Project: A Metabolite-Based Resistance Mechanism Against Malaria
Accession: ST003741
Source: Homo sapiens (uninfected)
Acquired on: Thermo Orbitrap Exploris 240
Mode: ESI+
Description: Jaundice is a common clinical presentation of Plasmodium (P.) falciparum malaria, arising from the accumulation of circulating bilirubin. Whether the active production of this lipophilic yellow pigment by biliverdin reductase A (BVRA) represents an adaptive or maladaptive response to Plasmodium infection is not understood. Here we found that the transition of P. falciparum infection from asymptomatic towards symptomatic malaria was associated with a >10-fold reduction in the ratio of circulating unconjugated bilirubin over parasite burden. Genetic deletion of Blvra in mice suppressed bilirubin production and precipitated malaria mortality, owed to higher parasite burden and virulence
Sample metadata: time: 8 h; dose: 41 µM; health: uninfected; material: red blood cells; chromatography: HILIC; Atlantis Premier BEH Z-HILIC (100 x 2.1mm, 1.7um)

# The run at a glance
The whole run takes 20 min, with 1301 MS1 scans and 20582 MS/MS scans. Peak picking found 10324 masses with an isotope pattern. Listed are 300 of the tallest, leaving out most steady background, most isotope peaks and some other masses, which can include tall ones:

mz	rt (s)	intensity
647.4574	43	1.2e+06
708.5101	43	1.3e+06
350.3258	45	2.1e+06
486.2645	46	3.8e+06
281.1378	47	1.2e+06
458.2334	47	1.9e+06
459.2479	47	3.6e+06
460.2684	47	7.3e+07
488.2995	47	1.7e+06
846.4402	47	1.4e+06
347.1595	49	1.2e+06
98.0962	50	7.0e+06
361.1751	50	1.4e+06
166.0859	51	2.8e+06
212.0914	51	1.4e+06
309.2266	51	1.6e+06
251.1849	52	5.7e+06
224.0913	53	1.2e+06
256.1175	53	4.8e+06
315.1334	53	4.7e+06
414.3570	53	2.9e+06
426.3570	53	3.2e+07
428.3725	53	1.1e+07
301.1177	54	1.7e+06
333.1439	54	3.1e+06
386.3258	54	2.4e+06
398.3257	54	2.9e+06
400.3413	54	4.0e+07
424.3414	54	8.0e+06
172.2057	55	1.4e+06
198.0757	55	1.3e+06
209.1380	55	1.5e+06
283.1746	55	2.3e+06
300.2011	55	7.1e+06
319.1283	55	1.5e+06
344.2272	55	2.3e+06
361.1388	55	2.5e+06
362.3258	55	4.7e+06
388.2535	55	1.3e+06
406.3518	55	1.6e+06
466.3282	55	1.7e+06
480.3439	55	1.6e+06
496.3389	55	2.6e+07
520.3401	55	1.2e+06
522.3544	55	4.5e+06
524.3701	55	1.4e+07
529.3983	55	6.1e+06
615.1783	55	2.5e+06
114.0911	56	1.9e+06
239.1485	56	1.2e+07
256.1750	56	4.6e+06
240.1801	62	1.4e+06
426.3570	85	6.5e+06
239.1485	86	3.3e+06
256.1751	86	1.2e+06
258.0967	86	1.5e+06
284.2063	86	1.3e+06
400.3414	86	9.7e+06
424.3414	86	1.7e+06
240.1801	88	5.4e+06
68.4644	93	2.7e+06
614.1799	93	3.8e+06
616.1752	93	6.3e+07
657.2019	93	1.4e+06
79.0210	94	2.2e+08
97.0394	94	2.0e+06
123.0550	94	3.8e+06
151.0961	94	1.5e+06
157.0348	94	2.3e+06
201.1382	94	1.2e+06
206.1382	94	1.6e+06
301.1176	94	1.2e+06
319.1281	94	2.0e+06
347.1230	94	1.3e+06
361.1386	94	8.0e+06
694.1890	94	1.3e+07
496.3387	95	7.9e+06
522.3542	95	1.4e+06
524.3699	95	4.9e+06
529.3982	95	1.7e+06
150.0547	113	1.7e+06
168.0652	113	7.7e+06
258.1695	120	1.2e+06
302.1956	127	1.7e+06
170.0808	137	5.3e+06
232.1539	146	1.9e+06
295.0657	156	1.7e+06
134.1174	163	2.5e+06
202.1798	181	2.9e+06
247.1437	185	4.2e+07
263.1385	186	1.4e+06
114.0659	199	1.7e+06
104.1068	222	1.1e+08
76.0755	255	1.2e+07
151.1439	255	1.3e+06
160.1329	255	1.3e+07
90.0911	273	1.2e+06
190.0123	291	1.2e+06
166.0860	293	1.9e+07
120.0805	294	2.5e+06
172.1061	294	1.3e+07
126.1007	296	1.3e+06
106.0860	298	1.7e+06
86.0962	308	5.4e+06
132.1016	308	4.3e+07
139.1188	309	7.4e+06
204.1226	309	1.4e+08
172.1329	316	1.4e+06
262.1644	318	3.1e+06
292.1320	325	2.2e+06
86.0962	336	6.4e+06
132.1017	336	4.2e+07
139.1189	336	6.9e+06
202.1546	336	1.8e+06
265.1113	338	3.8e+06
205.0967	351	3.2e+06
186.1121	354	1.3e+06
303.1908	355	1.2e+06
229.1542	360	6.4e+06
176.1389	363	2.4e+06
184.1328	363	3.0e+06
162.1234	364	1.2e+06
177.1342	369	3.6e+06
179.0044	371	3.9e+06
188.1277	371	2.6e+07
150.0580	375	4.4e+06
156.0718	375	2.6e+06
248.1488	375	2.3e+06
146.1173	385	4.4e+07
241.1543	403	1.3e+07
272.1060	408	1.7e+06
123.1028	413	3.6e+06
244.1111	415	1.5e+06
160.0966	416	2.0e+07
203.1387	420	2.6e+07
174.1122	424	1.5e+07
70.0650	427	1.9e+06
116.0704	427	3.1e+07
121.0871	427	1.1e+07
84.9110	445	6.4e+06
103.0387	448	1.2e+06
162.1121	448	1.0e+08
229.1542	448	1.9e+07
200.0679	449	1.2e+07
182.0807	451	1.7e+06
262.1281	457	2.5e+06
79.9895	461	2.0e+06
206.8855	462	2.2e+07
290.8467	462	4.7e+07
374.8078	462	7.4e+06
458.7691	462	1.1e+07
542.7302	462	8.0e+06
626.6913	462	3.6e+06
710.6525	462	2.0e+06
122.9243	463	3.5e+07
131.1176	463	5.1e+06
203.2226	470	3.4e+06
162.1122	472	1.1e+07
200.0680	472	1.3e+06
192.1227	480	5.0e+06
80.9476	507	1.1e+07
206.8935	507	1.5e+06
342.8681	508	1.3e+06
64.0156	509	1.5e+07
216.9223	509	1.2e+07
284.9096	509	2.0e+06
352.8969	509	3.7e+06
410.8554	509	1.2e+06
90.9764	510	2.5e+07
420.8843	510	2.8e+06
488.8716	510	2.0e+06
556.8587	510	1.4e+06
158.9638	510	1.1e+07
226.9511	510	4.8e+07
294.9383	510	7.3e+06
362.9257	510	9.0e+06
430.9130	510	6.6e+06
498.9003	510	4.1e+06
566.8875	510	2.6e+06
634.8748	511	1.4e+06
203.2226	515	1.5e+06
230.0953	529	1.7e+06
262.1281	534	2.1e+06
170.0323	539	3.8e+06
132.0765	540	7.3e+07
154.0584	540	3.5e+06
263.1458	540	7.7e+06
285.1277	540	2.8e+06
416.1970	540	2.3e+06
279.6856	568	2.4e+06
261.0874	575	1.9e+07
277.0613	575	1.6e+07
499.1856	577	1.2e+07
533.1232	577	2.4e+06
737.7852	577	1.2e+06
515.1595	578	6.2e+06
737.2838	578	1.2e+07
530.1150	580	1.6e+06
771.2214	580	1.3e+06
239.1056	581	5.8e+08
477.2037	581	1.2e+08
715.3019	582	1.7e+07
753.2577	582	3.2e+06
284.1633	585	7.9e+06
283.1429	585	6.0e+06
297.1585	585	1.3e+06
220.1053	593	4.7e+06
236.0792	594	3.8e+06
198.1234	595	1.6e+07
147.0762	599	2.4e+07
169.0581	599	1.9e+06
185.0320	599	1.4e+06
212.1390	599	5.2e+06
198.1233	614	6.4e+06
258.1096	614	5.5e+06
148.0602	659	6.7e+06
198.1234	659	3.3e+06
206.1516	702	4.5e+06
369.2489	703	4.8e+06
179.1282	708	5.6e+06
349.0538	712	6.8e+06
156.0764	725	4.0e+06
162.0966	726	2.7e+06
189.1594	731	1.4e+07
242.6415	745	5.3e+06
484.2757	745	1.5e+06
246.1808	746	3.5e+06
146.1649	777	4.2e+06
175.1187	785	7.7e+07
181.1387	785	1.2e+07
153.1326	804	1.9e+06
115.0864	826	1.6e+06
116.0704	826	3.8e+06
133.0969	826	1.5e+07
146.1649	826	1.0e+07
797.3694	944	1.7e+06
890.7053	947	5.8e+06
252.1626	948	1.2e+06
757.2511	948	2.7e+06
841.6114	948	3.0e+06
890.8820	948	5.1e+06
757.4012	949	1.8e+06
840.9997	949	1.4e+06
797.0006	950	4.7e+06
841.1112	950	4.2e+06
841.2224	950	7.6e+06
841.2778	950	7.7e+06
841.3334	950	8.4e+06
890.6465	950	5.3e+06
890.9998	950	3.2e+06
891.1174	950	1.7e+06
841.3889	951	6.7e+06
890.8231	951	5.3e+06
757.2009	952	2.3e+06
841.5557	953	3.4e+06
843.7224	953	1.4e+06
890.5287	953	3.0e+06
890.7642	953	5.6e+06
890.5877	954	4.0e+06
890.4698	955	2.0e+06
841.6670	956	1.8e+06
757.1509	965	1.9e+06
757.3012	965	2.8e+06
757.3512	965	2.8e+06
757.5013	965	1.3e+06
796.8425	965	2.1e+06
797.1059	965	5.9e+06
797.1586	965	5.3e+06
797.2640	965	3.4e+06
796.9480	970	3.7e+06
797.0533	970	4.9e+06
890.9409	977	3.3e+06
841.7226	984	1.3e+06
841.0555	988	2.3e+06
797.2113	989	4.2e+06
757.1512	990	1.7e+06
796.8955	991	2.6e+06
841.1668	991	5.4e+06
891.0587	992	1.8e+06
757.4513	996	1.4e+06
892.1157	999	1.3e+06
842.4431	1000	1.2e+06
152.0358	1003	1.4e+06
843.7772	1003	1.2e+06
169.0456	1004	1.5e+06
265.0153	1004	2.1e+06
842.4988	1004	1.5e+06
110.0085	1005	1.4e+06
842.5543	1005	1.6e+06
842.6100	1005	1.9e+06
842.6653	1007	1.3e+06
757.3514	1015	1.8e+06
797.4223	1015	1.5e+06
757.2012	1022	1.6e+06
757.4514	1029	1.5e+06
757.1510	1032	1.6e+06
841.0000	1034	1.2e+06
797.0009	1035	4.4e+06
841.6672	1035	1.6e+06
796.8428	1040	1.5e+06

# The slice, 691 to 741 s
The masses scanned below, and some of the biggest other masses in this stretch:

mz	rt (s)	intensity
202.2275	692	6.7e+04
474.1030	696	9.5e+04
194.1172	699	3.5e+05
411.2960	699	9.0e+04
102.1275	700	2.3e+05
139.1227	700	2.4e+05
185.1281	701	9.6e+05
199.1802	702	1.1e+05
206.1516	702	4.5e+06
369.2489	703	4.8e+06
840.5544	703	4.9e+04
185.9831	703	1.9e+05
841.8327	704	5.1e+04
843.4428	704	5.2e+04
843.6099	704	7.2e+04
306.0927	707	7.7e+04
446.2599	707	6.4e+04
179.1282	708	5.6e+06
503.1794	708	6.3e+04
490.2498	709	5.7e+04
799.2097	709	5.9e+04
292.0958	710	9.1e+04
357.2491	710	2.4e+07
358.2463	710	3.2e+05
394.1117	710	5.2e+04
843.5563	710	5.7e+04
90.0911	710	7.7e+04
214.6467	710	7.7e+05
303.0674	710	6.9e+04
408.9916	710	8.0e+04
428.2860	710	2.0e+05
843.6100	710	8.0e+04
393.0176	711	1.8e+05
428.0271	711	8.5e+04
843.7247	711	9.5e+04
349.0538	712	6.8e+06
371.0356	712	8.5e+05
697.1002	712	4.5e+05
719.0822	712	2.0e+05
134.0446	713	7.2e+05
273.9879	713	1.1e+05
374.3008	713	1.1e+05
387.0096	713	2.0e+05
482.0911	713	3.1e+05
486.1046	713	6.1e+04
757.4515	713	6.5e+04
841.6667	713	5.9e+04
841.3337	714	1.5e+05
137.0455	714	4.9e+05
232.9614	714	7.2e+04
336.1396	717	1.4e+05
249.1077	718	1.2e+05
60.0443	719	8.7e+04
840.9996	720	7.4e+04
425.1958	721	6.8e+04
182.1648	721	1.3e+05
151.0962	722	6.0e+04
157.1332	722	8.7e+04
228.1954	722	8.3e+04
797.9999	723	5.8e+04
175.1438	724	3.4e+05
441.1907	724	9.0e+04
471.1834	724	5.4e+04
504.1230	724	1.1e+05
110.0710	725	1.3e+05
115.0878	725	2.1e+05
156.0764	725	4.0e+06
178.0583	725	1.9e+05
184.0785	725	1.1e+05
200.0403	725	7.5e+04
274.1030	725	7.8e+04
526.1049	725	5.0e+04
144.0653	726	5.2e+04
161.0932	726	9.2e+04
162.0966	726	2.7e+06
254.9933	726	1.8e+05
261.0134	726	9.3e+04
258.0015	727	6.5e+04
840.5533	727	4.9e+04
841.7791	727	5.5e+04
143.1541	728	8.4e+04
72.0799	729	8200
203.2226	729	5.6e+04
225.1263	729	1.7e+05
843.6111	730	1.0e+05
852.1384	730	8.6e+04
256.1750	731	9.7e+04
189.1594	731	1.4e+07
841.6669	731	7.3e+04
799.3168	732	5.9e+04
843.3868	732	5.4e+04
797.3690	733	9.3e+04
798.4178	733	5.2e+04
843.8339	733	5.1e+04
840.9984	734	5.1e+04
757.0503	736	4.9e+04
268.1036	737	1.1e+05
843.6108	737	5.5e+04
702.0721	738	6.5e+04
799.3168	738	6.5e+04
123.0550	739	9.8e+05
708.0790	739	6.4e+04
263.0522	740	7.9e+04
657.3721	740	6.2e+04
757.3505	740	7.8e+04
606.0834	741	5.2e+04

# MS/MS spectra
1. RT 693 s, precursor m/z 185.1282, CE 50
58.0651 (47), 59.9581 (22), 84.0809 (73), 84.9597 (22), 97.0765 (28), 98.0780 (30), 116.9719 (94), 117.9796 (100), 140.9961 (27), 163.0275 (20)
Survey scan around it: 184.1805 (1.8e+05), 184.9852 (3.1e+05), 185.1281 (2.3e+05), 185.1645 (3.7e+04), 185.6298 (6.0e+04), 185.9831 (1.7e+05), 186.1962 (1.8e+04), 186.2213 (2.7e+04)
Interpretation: Reads as multiply charged ion. Another ion of the same compound would help confirm this. The spectrum may be mixed.

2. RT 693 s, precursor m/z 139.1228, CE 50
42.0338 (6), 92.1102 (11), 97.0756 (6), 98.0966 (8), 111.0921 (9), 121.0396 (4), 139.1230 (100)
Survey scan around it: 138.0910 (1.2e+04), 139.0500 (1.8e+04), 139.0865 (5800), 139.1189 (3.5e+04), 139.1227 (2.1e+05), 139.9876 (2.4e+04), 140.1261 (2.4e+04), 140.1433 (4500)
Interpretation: Ion formula C8H15N2+; adduct and structure open.
Assigned peaks:
- 42.0338 = C2H4N+ (loss of C6H11N)
- 97.0756 = C5H9N2+ (loss of C3H6)
- 98.0966 = C6H12N+ (loss of C2H3N)
- 111.0921 = C6H11N2+ (loss of C2H4)
- 139.1230 = C8H15N2+ (precursor)

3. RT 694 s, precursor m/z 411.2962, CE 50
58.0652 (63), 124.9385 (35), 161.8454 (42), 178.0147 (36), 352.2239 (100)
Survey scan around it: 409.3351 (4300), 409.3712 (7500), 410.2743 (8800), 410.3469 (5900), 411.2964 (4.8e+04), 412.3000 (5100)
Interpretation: Ion formula C21H39N4O4+; adduct and structure open. This scan alone may not settle the call.

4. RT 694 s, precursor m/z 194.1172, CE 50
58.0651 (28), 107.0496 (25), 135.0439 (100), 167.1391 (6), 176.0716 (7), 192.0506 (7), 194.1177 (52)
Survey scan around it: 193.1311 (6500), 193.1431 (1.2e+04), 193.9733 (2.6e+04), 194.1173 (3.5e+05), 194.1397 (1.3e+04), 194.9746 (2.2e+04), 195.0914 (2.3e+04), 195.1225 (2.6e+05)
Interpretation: Mass differences fit C3H9N to 135.0439. Low-mass fragments fit 58.0651 C3H8N+. Formula: undetermined. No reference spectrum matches.

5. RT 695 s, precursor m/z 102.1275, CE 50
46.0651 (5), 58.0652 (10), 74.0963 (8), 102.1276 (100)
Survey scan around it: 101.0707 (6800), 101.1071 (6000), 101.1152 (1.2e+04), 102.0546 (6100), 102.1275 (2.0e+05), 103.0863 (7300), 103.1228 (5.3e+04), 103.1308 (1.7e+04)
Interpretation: [M+H]+ of C6H15N, probably Triethylamine, CCN(CC)CC. Likely class: Organonitrogen compounds.
Candidates for C6H15N [M+H]+, with the chance of each:
- 71% Triethylamine, CCN(CC)CC
- 29% something else
Assigned peaks:
- 46.0651 = C2H8N+ (loss of C4H8)
- 58.0652 = C3H8N+ (loss of C3H8)
- 74.0963 = C4H12N+ (loss of C2H4)
- 102.1276 = C6H16N+ (precursor)

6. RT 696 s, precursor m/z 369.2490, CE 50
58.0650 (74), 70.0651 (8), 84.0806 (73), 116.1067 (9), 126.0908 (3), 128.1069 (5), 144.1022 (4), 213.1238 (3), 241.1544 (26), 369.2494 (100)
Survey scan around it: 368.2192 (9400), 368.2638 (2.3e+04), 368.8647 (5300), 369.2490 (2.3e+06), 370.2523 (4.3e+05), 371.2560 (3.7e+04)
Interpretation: Best ion formula, uncertain: C18H33N4O4+.
Assigned peaks:
- 58.0650 = C3H8N+
- 70.0651 = C4H8N+
- 84.0806 = C5H10N+
- 116.1067 = C6H14NO+
- 126.0908 = C7H12NO+
- 128.1069 = C7H14NO+
- 144.1022 = C7H14NO2+
- 241.1544 = C12H21N2O3+
- 369.2494 = C18H33N4O4+ (precursor)

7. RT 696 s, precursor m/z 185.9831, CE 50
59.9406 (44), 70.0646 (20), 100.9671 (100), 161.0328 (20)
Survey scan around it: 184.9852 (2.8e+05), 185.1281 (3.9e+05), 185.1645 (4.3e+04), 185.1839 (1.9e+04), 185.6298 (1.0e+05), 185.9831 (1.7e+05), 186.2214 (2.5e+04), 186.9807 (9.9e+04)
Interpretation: Reads as inorganic or metal-containing ion. The spectrum may be mixed.

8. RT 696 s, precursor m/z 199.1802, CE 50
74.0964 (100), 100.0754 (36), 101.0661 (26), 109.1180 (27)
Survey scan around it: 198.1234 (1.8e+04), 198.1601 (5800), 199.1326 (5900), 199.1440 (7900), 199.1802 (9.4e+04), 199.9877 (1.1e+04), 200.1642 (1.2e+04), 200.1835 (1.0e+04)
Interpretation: C11H23N2O+; most likely C11H22N2O as [M+H]+. No structure assigned. Likely class: Organic carbonic acids and derivatives.
Candidates for C11H22N2O [M+H]+, with the chance of each:
- 37% 3-cyclohexyl-1,1-diethylurea, CCN(CC)C(=O)NC1CCCCC1
- 63% something else
Assigned peaks:
- 74.0964 = C4H12N+
- 100.0754 = C5H10NO+ (loss of C6H13N)

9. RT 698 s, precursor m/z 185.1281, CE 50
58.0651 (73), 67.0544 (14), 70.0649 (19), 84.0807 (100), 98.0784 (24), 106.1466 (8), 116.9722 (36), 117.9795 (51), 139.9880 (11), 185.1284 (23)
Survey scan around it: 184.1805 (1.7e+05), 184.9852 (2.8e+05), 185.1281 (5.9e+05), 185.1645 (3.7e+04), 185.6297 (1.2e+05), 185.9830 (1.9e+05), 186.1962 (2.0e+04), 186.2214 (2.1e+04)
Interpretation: Reads as multiply charged ion. Another ion of the same compound would help confirm this.

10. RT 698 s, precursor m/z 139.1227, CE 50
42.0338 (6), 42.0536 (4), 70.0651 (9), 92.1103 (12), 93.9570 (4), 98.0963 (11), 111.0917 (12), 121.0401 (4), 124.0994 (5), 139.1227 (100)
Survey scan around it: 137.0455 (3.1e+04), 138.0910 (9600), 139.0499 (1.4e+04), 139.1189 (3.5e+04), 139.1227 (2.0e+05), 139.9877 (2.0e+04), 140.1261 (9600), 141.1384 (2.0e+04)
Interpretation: Ion formula C8H15N2+; adduct and structure open.
Assigned peaks:
- 42.0338 = C2H4N+ (loss of C6H11N)
- 70.0651 = C4H8N+ (loss of C4H7N)
- 98.0963 = C6H12N+ (loss of C2H3N)
- 111.0917 = C6H11N2+ (loss of C2H4)
- 139.1227 = C8H15N2+ (precursor)

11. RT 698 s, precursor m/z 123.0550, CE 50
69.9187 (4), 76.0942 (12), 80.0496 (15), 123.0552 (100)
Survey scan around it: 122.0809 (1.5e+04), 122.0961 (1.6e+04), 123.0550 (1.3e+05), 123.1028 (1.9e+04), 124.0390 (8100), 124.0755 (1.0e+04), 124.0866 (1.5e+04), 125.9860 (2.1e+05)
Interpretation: C6H7N2O+; most likely C6H6N2O as [M+H]+. No structure assigned.

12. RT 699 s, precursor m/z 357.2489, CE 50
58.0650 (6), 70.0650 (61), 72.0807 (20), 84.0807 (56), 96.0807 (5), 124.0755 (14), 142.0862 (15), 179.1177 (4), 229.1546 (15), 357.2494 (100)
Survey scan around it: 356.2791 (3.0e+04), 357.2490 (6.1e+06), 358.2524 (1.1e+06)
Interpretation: Best ion formula, uncertain: C17H33N4O4+. This scan alone may not settle the call.
Assigned peaks:
- 58.0650 = C3H8N+
- 70.0650 = C4H8N+
- 72.0807 = C4H10N+
- 84.0807 = C5H10N+
- 96.0807 = C6H10N+
- 124.0755 = C7H10NO+
- 142.0862 = C7H12NO2+
- 179.1177 = C10H15N2O+
- 229.1546 = C11H21N2O3+
- 357.2494 = C17H33N4O4+ (precursor)

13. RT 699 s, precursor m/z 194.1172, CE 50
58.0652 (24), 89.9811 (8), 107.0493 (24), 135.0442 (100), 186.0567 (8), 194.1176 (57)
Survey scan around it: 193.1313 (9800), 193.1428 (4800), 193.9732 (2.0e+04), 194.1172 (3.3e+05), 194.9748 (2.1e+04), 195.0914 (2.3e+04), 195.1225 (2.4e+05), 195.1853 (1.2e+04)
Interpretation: Mass differences fit C3H9N to 135.0442. Low-mass fragments fit 107.0493 C7H7O+, 58.0652 C3H8N+. Formula: undetermined. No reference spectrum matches.

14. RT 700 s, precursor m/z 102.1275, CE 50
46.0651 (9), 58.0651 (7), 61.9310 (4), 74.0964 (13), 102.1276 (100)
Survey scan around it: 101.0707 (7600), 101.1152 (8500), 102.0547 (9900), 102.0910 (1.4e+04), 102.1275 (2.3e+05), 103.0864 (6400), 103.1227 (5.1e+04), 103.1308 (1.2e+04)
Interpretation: [M+H]+ of C6H15N, probably Triethylamine, CCN(CC)CC.
Candidates for C6H15N [M+H]+, with the chance of each:
- 71% Triethylamine, CCN(CC)CC
- 29% something else
Assigned peaks:
- 46.0651 = C2H8N+ (loss of C4H8)
- 58.0651 = C3H8N+ (loss of C3H8)
- 74.0964 = C4H12N+ (loss of C2H4)
- 102.1276 = C6H16N+ (precursor)

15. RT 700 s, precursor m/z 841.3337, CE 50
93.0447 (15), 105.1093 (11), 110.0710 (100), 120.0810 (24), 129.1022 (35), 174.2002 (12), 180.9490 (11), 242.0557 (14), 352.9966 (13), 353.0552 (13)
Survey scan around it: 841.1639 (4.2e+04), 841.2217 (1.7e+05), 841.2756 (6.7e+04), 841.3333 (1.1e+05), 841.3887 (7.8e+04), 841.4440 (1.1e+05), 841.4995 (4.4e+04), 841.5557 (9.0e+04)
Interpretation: Low-mass fragments fit 129.1022 C6H13N2O+, 120.0810 C8H10N+, 110.0710 C5H8N3+, 93.0447 C5H5N2+. Formula: undetermined. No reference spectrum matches. The spectrum may be mixed.

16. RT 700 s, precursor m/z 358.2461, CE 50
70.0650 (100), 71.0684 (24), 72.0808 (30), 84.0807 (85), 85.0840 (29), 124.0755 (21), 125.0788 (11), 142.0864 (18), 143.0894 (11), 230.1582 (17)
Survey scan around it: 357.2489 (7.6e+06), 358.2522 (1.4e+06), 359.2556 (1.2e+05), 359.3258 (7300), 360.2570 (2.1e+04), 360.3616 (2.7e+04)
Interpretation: Low-mass fragments fit 142.0864 C7H12NO2+, 124.0755 C7H10NO+, 84.0807 C5H10N+, 72.0808 C4H10N+, 70.0650 C4H8N+. Formula: undetermined. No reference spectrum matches. The spectrum may be mixed.

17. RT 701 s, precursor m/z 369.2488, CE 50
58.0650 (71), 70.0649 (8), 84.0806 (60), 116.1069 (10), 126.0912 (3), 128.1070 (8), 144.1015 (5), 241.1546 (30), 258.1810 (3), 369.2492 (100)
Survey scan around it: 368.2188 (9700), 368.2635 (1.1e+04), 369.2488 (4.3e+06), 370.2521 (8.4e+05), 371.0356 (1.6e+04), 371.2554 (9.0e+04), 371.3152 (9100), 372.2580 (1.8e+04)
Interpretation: Best ion formula, uncertain: C18H33N4O4+.
Assigned peaks:
- 58.0650 = C3H8N+
- 70.0649 = C4H8N+
- 84.0806 = C5H10N+
- 116.1069 = C6H14NO+
- 126.0912 = C7H12NO+
- 128.1070 = C7H14NO+
- 144.1015 = C7H14NO2+
- 241.1546 = C12H21N2O3+
- 258.1810 = C12H24N3O3+
- 369.2492 = C18H33N4O4+ (precursor)

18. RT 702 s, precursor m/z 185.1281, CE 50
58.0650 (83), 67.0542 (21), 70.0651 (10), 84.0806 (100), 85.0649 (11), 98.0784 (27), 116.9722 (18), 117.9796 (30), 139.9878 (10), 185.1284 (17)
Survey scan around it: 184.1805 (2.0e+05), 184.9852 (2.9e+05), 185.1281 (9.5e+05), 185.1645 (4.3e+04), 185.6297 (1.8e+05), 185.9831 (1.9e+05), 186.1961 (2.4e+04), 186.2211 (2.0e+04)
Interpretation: Reads as multiply charged ion. Another ion of the same compound would help confirm this.

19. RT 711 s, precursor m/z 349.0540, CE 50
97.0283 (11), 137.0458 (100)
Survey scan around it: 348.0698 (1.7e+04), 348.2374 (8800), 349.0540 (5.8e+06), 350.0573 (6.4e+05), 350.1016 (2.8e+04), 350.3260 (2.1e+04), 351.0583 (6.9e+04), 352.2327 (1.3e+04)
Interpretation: Neutral formula C10H13N4O8P ([M+H]+); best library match Inosine-5'-monophosphate, SMILES O=P(O)(O)OCC1OC(n2cnc3c(O)ncnc32)C(O)C1O. Belongs to Purine nucleotides.
Assigned peaks:
- 97.0283 = C5H5O2+
- 137.0458 = C5H5N4O+ from *n1cnc2c(O)ncnc21

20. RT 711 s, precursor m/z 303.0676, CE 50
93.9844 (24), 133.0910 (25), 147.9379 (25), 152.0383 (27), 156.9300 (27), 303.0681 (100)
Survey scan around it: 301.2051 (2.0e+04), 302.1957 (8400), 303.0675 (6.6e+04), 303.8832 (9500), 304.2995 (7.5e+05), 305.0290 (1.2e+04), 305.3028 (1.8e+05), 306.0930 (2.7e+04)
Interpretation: Ion formula C8H19N2O6S2+; adduct and structure open. This scan alone may not settle the call.

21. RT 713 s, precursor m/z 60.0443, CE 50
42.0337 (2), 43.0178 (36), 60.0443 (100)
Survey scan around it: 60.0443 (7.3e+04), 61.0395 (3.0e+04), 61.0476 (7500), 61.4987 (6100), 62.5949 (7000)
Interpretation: Ion formula C2H6NO+; adduct and structure open.
Assigned peaks:
- 42.0337 = C2H4N+ (loss of H2O)
- 43.0178 = C2H3O+ (loss of NH3)
- 60.0443 = C2H6NO+ (precursor)

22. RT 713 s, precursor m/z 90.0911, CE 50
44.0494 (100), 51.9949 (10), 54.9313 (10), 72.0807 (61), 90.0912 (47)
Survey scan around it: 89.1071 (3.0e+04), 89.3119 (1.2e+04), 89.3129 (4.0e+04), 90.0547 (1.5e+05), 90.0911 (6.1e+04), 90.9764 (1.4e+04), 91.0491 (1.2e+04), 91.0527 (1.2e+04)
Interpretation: [M+H]+ of C4H11NO, probably Dimethylethanolamine, CN(C)CCO. The spectrum may be mixed.
Candidates for C4H11NO [M+H]+, with the chance of each:
- 76% Dimethylethanolamine, CN(C)CCO
- 3% 2-(ethylamino)ethanol, CCNCCO
- 21% something else
Assigned peaks:
- 44.0494 = C2H6N+ (loss of C2H6O)
- 72.0807 = C4H10N+ (loss of H2O)
- 90.0912 = C4H12NO+ (precursor)

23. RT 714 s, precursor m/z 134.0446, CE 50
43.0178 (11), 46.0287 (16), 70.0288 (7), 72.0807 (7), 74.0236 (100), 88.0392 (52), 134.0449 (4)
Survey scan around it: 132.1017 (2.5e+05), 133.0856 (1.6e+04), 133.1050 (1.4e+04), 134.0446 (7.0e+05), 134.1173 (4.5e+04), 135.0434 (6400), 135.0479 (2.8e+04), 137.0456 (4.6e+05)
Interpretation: Aspartic acid, C4H7NO4, [M+H]+, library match (level 2). SMILES OC(=O)CC(N)C(=O)O.
Assigned peaks:
- 43.0178 = C2H3O+ (loss of C2H5NO3)
- 46.0287 = CH4NO+ (loss of C3H4O3)
- 70.0288 = C3H4NO+ (loss of CH2O2 + H2O)
- 74.0236 = C2H4NO2+ (loss of C2H4O2)
- 88.0392 = C3H6NO2+ (loss of CH2O2)
- 134.0449 = C4H8NO4+ (precursor)

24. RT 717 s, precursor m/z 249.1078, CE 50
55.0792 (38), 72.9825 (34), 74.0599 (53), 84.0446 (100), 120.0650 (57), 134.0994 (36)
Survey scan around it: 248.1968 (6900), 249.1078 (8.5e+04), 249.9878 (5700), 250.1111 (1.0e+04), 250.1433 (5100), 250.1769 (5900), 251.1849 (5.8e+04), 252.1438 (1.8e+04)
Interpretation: C9H17N2O6+; most likely C9H16N2O6 as [M+H]+. No structure assigned. Likely class: Carboxylic acids and derivatives.
Candidates for C9H16N2O6 [M+H]+, with the chance of each:
- 10% gamma-glutamylthreonine, CC(O)C(NC(=O)CCC(N)C(=O)O)C(=O)O
- 4% Glu-Thr, CC(O)C(NC(=O)C(N)CCC(=O)O)C(=O)O
- 86% something else
Assigned peaks:
- 74.0599 = C3H8NO+
- 84.0446 = C4H6NO+
- 120.0650 = C4H10NO3+

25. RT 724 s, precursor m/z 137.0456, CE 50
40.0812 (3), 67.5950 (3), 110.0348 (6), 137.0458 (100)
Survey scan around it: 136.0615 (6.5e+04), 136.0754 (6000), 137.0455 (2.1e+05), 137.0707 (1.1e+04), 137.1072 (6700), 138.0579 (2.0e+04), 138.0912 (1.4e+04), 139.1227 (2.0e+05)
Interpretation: This mass peaks at the same time as that of scan 19, whose fragments include this mass, so it may be a piece broken off in the ion source. From this scan alone: Ion formula C5H5N4O+; adduct and structure open. This scan alone may not settle the call.

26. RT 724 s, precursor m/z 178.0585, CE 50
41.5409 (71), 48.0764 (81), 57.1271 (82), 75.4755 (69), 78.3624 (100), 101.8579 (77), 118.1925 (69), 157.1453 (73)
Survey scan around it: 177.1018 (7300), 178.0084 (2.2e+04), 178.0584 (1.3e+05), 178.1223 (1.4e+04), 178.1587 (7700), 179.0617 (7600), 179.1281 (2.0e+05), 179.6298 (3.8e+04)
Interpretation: Best ion formula, uncertain: C6H9N3NaO2+. Another ion of the same compound would help confirm this. Some main peaks are unassigned, so the spectrum may be mixed.

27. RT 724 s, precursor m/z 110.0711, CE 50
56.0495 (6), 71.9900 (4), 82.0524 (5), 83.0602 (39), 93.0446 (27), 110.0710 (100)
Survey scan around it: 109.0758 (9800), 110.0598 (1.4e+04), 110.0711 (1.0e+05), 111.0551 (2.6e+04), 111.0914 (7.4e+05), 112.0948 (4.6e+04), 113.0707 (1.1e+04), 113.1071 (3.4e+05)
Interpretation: Ion formula C5H8N3+; adduct and structure open. Possibly formed in the source.
Assigned peaks:
- 56.0495 = C3H6N+ (loss of C2H2N2)
- 83.0602 = C4H7N2+ (loss of HCN)
- 93.0446 = C5H5N2+ (loss of NH3)
- 110.0710 = C5H8N3+ (precursor)

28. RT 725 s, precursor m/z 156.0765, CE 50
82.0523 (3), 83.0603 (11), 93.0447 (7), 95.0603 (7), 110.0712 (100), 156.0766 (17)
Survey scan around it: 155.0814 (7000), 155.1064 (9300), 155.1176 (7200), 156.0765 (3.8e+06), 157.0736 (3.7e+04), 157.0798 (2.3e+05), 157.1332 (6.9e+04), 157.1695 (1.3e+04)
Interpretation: Elutes with scan 26, and the two masses fit one molecule, C6H9N3O2, as [M+Na]+ there and [M+H]+ here. C6H9N3O2, seen as [M+H]+. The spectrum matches histidine, NC(Cc1cnc[nH]1)C(=O)O (MSI level 2).
Assigned peaks:
- 83.0603 = C4H7N2+ from *Cc1cnc[nH]1
- 93.0447 = C5H5N2+ (loss of CH5NO2)
- 95.0603 = C5H7N2+ (loss of CH3NO2)
- 110.0712 = C5H8N3+ histidine immonium
- 156.0766 = C6H10N3O2+ (precursor)

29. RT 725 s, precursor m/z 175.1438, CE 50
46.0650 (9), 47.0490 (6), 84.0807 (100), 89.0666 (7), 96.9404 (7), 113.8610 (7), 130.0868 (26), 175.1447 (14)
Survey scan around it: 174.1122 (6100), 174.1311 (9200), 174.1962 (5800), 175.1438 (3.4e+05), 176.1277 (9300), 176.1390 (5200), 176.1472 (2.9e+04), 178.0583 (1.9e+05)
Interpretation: [M+H]+ of C8H18N2O2, probably N6,N6-Dimethyllysine, CN(C)CCCCC(N)C(=O)O.
Candidates for C8H18N2O2 [M+H]+, with the chance of each:
- 75% N6,N6-Dimethyllysine, CN(C)CCCCC(N)C(=O)O
- 25% something else
Assigned peaks:
- 46.0650 = C2H8N+
- 47.0490 = C2H7O+
- 84.0807 = C5H10N+ (loss of C3H9NO2)
- 130.0868 = C6H12NO2+ (loss of C2H7N)
- 175.1447 = C8H19N2O2+ (precursor)

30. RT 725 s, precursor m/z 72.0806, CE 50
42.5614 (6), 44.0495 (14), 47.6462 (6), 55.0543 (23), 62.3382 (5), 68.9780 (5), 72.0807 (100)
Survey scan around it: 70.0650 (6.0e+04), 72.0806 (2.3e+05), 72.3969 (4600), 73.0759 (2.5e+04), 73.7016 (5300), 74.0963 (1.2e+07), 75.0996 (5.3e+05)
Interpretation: C4H10N+; most likely C4H9N as [M+H]+. No structure assigned.
Candidates for C4H9N [M+H]+, with the chance of each:
- 18% Pyrrolidine, C1CCNC1
- 82% something else
Assigned peaks:
- 44.0495 = C2H6N+ (loss of C2H4)
- 55.0543 = C4H7+ (loss of NH3)
- 72.0807 = C4H10N+ (precursor)

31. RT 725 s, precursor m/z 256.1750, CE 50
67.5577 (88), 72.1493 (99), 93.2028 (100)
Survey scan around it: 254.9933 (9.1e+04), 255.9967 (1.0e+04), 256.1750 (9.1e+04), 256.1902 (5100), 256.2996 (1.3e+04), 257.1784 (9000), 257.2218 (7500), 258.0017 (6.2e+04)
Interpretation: Best ion formula, uncertain: C10H26NO6+. Another ion of the same compound would help confirm this. Some main peaks are unassigned, so the spectrum may be mixed.

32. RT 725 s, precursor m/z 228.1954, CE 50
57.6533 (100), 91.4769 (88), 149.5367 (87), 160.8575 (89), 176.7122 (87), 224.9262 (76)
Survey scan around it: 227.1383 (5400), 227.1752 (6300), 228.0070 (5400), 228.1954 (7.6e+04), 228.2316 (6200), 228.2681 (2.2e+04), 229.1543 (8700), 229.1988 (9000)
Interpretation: Ion formula C13H26NO2+; adduct and structure open. This scan alone may not settle the call. Some main peaks are unassigned, so the spectrum may be mixed.

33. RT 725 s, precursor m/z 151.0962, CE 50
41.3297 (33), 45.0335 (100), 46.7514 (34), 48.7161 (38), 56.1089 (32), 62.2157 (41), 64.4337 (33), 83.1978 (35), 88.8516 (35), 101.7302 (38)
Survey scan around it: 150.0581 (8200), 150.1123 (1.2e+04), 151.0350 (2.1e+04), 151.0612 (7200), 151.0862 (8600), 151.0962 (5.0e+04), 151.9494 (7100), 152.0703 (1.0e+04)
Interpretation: Ion formula C6H15O4+; adduct and structure open. This scan alone may not settle the call. Some main peaks are unassigned, so the spectrum may be mixed.

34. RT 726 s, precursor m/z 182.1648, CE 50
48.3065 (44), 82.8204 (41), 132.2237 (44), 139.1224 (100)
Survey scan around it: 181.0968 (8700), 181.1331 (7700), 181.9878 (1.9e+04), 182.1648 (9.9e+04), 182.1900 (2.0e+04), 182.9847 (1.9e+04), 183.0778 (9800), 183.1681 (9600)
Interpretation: Ion formula C10H20N3+; adduct and structure open. This scan alone may not settle the call. Some main peaks are unassigned, so the spectrum may be mixed.

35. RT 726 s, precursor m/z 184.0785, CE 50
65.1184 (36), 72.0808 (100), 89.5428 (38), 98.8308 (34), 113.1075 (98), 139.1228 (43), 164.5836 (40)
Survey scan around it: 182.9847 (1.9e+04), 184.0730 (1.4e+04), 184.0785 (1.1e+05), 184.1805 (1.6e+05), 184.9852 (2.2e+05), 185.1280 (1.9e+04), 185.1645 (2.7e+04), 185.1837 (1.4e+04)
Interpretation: Best ion formula, uncertain: C9H14NOS+. This scan alone may not settle the call. Some main peaks are unassigned, so the spectrum may be mixed. The spectrum may be mixed.

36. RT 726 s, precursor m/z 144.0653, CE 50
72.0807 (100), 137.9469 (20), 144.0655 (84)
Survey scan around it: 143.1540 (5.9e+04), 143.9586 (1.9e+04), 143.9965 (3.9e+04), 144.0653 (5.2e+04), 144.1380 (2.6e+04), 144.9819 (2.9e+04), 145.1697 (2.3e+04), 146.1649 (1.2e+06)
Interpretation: C6H10NO3+; most likely C6H9NO3 as [M+H]+. No structure assigned. This scan alone may not settle the call. The spectrum may be mixed.
Candidates for C6H9NO3 [M+H]+, with the chance of each:
- 11% Trimethadione, CN1C(=O)OC(C)(C)C1=O
- 89% something else
Assigned peaks:
- 72.0807 = C4H10N+ (loss of C2O3)
- 144.0655 = C6H10NO3+ (precursor)

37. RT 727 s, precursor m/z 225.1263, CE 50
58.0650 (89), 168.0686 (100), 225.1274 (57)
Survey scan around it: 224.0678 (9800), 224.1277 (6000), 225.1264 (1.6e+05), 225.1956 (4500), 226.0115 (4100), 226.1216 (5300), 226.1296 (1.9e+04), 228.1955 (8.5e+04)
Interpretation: Ion formula C8H21N2O3S+; adduct and structure open.
Assigned peaks:
- 58.0650 = C3H8N+
- 168.0686 = C5H14NO3S+ (loss of C3H7N)
- 225.1274 = C8H21N2O3S+ (precursor)

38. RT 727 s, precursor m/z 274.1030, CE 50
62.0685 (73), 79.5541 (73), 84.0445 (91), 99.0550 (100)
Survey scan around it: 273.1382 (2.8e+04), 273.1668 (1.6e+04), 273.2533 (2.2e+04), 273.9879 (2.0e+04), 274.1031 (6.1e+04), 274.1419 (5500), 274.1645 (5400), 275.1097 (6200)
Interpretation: Ion formula C10H16N3O6+; adduct and structure open. This scan alone may not settle the call.
Assigned peaks:
- 84.0445 = C4H6NO+
- 99.0550 = C4H7N2O+

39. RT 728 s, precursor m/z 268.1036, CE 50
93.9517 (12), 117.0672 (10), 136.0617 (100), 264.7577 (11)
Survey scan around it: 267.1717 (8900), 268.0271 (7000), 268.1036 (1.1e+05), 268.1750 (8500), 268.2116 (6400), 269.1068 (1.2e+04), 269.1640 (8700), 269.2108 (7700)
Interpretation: Ion formula C10H14N5O4+; adduct and structure open.
Candidates for C10H13N5O4 [M+H]+, with the chance of each:
- 16% 2-(hydroxymethyl)-5-(2-imino-1H-purin-9-yl)oxolane-3,4-diol, N=c1nc2c(c[nH]1)ncn2C1OC(CO)C(O)C1O
- 6% Adenosine, Nc1ncnc2c1ncn2C1OC(CO)C(O)C1O
- 4% 2-(6-aminopurin-9-yl)oxane-3,4,5-triol, Nc1ncnc2c1ncn2C1OCC(O)C(O)C1O
- 74% something else
Assigned peaks:
- 136.0617 = C5H6N5+

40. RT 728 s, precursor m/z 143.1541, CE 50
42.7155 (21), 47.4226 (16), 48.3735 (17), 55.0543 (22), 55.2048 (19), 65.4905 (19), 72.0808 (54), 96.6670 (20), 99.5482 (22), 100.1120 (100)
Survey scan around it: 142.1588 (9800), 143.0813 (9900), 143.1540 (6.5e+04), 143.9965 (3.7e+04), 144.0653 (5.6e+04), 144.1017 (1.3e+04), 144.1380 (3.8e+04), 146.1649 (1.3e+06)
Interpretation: Ion formula C8H19N2+; adduct and structure open.
Assigned peaks:
- 55.0543 = C4H7+ (loss of C4H12N2)
- 72.0808 = C4H10N+ (loss of C4H9N)
- 100.1120 = C6H14N+ (loss of C2H5N)

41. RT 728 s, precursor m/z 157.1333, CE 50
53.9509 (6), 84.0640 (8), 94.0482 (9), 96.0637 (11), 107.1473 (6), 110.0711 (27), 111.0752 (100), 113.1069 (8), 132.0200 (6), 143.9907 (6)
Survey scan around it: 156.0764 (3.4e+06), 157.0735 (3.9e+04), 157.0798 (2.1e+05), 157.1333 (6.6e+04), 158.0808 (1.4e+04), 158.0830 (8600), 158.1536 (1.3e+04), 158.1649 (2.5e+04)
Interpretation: Best ion formula, uncertain: C8H17N2O+. This scan alone may not settle the call. Some main peaks are unassigned, so the spectrum may be mixed. The spectrum may be mixed.

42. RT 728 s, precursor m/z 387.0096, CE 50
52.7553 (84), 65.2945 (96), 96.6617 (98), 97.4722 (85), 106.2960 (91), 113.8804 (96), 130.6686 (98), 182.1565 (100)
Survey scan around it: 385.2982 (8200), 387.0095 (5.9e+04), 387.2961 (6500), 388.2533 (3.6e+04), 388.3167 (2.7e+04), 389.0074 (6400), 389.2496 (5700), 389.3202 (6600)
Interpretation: This mass peaks at the same time as that of scan 19, and together they fit one molecule, C10H13N4O8P, as [M+H]+ there and [M+K]+ here. That would make the ion C10H13KN4O8P+.

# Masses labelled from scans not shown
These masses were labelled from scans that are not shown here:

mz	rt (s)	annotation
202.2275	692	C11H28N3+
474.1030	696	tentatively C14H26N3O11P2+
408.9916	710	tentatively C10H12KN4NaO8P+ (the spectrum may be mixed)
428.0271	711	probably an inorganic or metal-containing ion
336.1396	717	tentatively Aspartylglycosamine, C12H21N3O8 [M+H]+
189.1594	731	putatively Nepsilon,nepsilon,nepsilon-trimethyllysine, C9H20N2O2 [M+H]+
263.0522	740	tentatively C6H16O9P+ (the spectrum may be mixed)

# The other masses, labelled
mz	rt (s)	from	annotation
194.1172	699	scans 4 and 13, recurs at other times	unassigned (perhaps background, or a peak's tail)
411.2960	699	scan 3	probably C21H39N4O4+
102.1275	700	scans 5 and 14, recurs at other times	likely Triethylamine, C6H15N [M+H]+, usually a lab contaminant (perhaps background, or a peak's tail)
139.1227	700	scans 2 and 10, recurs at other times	C8H15N2+ (perhaps background, or a peak's tail)
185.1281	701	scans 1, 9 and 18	probably a multiply charged ion
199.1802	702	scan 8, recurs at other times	probably C11H22N2O [M+H]+ (perhaps background, or a peak's tail)
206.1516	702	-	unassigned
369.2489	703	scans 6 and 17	tentatively C18H33N4O4+
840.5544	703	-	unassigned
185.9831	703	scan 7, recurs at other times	probably an inorganic or metal-containing ion (perhaps background, or a peak's tail)
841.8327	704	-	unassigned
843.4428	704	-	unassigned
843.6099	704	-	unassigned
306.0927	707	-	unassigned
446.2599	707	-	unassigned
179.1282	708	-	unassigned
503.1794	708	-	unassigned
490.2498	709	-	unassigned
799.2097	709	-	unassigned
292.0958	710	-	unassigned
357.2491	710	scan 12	tentatively C17H33N4O4+
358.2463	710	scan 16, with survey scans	probably an isotope peak of 357.2491
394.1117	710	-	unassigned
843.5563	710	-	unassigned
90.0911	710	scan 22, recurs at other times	likely Dimethylethanolamine, C4H11NO [M+H]+ (the spectrum may be mixed) (perhaps background, or a peak's tail)
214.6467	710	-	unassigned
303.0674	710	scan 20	probably C8H19N2O6S2+
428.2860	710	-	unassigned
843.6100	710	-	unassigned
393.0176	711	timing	probably [M+2Na-H]+ of the molecule that gives 349.0538 (putatively Inosine-5'-monophosphate)
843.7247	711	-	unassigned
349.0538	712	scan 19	putatively Inosine-5'-monophosphate, C10H13N4O8P [M+H]+
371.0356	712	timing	probably [M+Na]+ of the molecule that gives 349.0538 (putatively Inosine-5'-monophosphate)
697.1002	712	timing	probably [2M+H]+ of the molecule that gives 349.0538 (putatively Inosine-5'-monophosphate)
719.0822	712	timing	probably [2M+Na]+ of the molecule that gives 349.0538 (putatively Inosine-5'-monophosphate)
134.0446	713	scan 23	putatively Aspartic acid, C4H7NO4 [M+H]+
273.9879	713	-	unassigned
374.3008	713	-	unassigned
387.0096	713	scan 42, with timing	probably [M+K]+ of the molecule that gives 349.0538 (putatively Inosine-5'-monophosphate)
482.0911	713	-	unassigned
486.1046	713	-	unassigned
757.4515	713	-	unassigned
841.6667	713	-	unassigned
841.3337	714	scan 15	unassigned
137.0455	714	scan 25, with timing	C5H5N4O+, probably an in-source fragment of the molecule that gives 349.0538 (putatively Inosine-5'-monophosphate)
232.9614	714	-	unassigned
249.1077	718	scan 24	probably C9H16N2O6 [M+H]+
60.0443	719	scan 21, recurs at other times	C2H6NO+ (perhaps background, or a peak's tail)
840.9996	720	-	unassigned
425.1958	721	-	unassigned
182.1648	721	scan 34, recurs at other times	probably C10H20N3+ (the spectrum may be mixed) (perhaps background, or a peak's tail)
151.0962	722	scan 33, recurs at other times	probably C6H15O4+ (the spectrum may be mixed) (perhaps background, or a peak's tail)
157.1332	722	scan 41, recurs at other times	tentatively C8H17N2O+ (the spectrum may be mixed) (perhaps background, or a peak's tail)
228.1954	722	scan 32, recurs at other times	probably C13H26NO2+ (the spectrum may be mixed) (perhaps background, or a peak's tail)
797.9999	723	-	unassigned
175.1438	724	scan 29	likely N6,N6-Dimethyllysine, C8H18N2O2 [M+H]+
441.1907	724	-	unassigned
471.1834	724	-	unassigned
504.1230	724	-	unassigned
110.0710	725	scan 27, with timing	C5H8N3+, probably an in-source fragment of the molecule that gives 156.0764 (putatively histidine)
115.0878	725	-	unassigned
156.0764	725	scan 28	putatively histidine, C6H9N3O2 [M+H]+
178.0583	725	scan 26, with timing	probably [M+Na]+ of the molecule that gives 156.0764 (putatively histidine)
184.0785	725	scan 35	tentatively C9H14NOS+ (the spectrum may be mixed)
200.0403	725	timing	probably [M+2Na-H]+ of the molecule that gives 156.0764 (putatively histidine)
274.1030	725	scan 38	probably C10H16N3O6+
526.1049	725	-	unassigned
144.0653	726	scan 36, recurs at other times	probably C6H9NO3 [M+H]+ (the spectrum may be mixed) (perhaps background, or a peak's tail)
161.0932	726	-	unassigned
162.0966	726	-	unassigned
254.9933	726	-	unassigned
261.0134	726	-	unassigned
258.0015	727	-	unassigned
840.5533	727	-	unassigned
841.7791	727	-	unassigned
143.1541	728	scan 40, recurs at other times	C8H19N2+ (perhaps background, or a peak's tail)
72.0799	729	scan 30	probably C4H9N [M+H]+
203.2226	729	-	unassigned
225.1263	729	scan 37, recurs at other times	C8H21N2O3S+ (perhaps background, or a peak's tail)
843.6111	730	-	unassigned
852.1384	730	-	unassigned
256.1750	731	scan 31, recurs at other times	tentatively C10H26NO6+ (the spectrum may be mixed) (perhaps background, or a peak's tail)
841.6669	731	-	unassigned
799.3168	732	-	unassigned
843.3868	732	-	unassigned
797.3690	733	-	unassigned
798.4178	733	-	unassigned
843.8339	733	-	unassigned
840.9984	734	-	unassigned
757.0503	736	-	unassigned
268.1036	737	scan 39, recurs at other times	C10H14N5O4+ (perhaps background, or a peak's tail)
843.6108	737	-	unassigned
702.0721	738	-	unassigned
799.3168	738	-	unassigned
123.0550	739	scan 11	probably C6H6N2O [M+H]+
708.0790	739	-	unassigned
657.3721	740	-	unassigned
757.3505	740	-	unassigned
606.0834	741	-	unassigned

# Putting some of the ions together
- At 712 s, 7 masses probably come from one molecule, putatively Inosine-5'-monophosphate (C10H13N4O8P): 349.0538 [M+H]+, 371.0356 [M+Na]+, 387.0096 [M+K]+, 393.0176 [M+2Na-H]+, 697.1002 [2M+H]+, 719.0822 [2M+Na]+ and 137.0455 fragment.
- At 725 s, 4 masses probably come from one molecule, putatively histidine (C6H9N3O2): 156.0764 [M+H]+, 178.0583 [M+Na]+, 200.0403 [M+2Na-H]+ and 110.0710 fragment.